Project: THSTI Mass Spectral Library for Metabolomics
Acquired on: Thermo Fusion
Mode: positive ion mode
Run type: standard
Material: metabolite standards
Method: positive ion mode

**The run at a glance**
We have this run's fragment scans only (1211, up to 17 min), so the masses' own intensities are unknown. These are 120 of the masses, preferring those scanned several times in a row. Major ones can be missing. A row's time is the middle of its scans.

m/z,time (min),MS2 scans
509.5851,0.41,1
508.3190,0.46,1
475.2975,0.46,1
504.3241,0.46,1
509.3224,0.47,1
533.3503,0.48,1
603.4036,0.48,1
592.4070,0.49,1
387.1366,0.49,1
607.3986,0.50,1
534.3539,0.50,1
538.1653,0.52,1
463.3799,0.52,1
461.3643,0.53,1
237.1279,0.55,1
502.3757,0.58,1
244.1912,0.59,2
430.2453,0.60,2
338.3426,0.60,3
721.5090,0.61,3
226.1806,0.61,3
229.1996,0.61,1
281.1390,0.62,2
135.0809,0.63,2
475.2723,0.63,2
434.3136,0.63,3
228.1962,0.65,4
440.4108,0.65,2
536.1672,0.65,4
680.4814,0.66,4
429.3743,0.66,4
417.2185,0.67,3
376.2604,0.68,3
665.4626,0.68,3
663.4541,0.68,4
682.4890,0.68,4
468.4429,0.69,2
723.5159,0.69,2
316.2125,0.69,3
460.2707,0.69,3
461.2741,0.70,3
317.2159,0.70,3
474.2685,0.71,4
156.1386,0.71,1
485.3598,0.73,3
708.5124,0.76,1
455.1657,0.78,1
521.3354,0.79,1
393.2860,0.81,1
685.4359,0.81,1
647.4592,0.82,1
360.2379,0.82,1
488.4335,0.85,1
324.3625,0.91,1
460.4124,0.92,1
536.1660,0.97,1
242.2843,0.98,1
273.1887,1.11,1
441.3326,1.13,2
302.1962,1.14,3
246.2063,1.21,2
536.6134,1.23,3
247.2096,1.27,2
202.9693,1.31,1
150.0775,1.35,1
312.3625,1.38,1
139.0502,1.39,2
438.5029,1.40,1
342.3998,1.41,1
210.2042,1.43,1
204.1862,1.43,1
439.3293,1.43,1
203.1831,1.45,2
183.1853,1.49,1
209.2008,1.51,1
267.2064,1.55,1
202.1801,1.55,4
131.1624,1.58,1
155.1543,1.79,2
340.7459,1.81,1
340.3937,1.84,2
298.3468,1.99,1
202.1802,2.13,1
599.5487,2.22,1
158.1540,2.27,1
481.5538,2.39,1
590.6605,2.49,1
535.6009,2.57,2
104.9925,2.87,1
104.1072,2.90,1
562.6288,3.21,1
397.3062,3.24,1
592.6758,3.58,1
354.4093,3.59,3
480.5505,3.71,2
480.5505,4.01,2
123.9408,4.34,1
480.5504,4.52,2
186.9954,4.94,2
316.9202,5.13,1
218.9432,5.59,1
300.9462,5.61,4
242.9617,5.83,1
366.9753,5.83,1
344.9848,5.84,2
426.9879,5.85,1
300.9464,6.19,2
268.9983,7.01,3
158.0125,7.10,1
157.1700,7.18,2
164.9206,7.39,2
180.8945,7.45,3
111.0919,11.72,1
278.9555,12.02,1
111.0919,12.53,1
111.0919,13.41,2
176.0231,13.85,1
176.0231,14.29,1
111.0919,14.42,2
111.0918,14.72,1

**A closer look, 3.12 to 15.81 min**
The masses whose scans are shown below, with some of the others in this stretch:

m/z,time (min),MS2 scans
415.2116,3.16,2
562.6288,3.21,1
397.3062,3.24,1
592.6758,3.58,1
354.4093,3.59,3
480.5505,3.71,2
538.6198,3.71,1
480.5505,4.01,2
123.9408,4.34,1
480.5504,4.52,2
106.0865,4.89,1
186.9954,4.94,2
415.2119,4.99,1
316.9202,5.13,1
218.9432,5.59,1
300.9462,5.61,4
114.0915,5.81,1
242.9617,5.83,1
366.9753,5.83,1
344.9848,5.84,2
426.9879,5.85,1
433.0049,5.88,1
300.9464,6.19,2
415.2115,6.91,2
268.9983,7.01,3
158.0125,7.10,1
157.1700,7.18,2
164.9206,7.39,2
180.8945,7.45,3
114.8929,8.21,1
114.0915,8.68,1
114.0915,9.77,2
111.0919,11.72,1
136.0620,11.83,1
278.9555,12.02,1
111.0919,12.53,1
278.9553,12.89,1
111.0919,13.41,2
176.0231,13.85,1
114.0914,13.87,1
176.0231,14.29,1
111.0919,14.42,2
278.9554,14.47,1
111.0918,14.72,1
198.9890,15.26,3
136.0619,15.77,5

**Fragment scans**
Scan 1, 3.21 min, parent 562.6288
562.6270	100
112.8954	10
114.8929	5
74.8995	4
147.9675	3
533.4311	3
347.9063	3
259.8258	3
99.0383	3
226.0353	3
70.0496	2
Likely inorganic or metal-containing ion.

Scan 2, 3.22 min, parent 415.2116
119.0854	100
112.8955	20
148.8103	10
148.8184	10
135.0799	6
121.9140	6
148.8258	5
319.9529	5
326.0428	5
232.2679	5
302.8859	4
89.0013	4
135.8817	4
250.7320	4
Ion formula probably C24H31O6+.
Fragment ions: 119.0854 = C9H11+; 135.0799 = C9H11O+
Structure candidates, most likely first: CCc1ccc(C2OC3COC(c4ccc(CC)cc4)OC3C(C(O)CO)O2)cc1 as [M+H]+ 17%; Dimethyldibenzylidene sorbitol, Cc1ccc(C2OC3COC(c4ccc(C)c(C)c4)OC3C(C(O)CO)O2)cc1C as [M+H]+ 12%; Schizandrin, COc1cc2c(c(OC)c1OC)-c1c(cc(OC)c(OC)c1OC)CC(C)(O)C(C)C2 as [M+H-H2O]+ 11%; something else 60%

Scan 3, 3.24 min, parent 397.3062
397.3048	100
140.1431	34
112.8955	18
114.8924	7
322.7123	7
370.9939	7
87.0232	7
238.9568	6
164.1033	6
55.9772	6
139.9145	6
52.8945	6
Ion formula probably C22H41N2O4+.

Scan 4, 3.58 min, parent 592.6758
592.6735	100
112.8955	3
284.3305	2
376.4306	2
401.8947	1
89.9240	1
Ion formula probably C41H86N+.

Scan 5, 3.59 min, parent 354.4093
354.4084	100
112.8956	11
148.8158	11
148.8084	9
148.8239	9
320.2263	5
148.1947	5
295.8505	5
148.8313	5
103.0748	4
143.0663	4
Ion formula probably C24H52N+.

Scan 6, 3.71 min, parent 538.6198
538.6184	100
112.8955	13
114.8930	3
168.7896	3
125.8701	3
Likely inorganic or metal-containing ion.

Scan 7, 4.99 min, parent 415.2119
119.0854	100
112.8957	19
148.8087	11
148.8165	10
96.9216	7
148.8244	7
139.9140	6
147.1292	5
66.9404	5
Ion formula probably C24H31O6+.
Fragment ions: 119.0854 = C9H11+

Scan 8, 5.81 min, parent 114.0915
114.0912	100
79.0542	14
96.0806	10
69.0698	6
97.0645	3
Likely Caprolactam, OC1=NCCCCC1 (C6H11NO, [M+H]+).
Fragment ions: 69.0698 = C5H9+ loss of CH3NO; 79.0542 = C6H7+ loss of H2O + NH3; 96.0806 = C6H10N+ loss of H2O; 97.0645 = C6H9O+ loss of NH3; 114.0912 = precursor
Structure candidates for C6H11NO [M+H]+, most likely first: Caprolactam, OC1=NCCCCC1 71%; something else 29%

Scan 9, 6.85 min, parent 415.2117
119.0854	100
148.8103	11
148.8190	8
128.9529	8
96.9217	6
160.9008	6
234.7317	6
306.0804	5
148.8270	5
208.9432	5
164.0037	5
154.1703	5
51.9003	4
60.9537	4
Ion formula probably C24H31O6+.
Fragment ions: 119.0854 = C9H11+

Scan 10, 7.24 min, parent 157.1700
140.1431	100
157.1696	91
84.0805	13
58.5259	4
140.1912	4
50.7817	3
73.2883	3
C9H21N2+; most likely C9H20N2 as [M+H]+. No structure assigned.
Fragment ions: 84.0805 = C5H10N+ loss of C4H11N; 140.1431 = C9H18N+ loss of NH3; 157.1696 = precursor
Structure candidates for C9H20N2 [M+H]+, most likely first: 4-Amino-2,2,6,6-tetramethylpyridine, CC1(C)CC(N)CC(C)(C)N1 16%; something else 84%

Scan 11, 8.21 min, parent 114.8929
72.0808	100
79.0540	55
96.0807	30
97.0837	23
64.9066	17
No formula scored well. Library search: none.

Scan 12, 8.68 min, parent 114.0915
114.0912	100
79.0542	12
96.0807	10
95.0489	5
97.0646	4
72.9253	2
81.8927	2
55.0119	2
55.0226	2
C6H12NO+; most likely C6H11NO as [M+H]+. No structure assigned.
Fragment ions: 79.0542 = C6H7+ loss of H2O + NH3; 96.0807 = C6H10N+ loss of H2O; 97.0646 = C6H9O+ loss of NH3; 114.0912 = precursor
Structure candidates for C6H11NO [M+H]+, most likely first: Caprolactam, OC1=NCCCCC1 45%; Cyclohexanone oxime, ON=C1CCCCC1 5%; 4-iminocyclohexan-1-ol, N=C1CCC(O)CC1 4%; something else 46%

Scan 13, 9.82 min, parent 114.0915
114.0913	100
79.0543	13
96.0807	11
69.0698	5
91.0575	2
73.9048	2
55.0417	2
[M+H]+ of C6H11NO; best candidate, uncertain: Caprolactam, OC1=NCCCCC1.
Fragment ions: 69.0698 = C5H9+ loss of CH3NO; 79.0543 = C6H7+ loss of H2O + NH3; 96.0807 = C6H10N+ loss of H2O; 114.0913 = precursor
Structure candidates for C6H11NO [M+H]+, most likely first: Caprolactam, OC1=NCCCCC1 69%; something else 31%

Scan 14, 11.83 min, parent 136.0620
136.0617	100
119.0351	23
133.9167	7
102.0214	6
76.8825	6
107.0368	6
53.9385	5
Composition C5H6N5+; not identified further.

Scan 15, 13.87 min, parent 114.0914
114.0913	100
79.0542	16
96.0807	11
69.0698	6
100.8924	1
Likely Caprolactam, OC1=NCCCCC1 (C6H11NO, [M+H]+).
Fragment ions: 69.0698 = C5H9+ loss of CH3NO; 79.0542 = C6H7+ loss of H2O + NH3; 96.0807 = C6H10N+ loss of H2O; 114.0913 = precursor
Structure candidates for C6H11NO [M+H]+, most likely first: Caprolactam, OC1=NCCCCC1 70%; something else 30%

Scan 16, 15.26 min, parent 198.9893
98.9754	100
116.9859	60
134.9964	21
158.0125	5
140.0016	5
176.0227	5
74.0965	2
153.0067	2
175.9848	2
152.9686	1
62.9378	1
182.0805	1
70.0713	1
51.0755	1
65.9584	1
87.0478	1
Reads as calcium adduct ion (CaC4H8O5Na+).

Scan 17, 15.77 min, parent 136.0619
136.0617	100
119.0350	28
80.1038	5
Composition C5H6N5+; not identified further. A better scan would help confirm this.
Fragment ions: 119.0350 = C5H3N4+ loss of NH3; 136.0617 = precursor

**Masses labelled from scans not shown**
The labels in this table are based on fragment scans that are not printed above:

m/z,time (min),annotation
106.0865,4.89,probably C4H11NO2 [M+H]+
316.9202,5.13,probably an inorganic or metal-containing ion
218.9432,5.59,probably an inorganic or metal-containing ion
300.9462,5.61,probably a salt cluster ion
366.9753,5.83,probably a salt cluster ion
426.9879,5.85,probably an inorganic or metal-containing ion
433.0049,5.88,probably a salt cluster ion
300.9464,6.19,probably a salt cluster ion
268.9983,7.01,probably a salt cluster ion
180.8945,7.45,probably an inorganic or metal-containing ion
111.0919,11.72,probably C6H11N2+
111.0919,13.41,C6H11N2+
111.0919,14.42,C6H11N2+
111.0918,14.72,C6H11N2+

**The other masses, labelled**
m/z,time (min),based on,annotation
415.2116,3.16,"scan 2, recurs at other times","tentatively C24H31O6+ (perhaps background, or a peak's tail)"
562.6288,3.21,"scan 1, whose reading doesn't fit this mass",unassigned
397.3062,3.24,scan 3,tentatively C22H41N2O4+
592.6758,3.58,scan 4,tentatively C41H86N+
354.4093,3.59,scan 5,tentatively C24H52N+
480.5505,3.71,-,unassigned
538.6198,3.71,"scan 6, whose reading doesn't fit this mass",unassigned
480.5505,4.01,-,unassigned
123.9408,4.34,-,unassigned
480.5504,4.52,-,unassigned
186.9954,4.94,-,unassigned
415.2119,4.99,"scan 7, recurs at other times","tentatively C24H31O6+ (perhaps background, or a peak's tail)"
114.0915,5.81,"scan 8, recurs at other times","likely Caprolactam, C6H11NO [M+H]+, usually a lab contaminant (perhaps background, or a peak's tail)"
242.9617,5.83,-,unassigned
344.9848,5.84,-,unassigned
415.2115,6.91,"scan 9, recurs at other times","tentatively C24H31O6+ (perhaps background, or a peak's tail)"
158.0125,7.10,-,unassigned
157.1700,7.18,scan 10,probably C9H20N2 [M+H]+
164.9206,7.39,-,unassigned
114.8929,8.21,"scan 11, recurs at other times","unassigned (perhaps background, or a peak's tail)"
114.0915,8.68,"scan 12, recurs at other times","probably C6H11NO [M+H]+ (perhaps background, or a peak's tail)"
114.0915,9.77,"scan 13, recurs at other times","tentatively Caprolactam, C6H11NO [M+H]+, usually a lab contaminant (perhaps background, or a peak's tail)"
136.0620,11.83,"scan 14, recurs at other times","probably C5H6N5+ (perhaps background, or a peak's tail)"
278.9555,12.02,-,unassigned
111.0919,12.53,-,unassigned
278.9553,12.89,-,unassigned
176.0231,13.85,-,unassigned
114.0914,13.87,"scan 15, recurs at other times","likely Caprolactam, C6H11NO [M+H]+, usually a lab contaminant (perhaps background, or a peak's tail)"
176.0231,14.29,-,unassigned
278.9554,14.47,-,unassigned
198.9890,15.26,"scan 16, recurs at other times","probably a calcium adduct ion (perhaps background, or a peak's tail)"
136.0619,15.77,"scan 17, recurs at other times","probably C5H6N5+ (perhaps background, or a peak's tail)"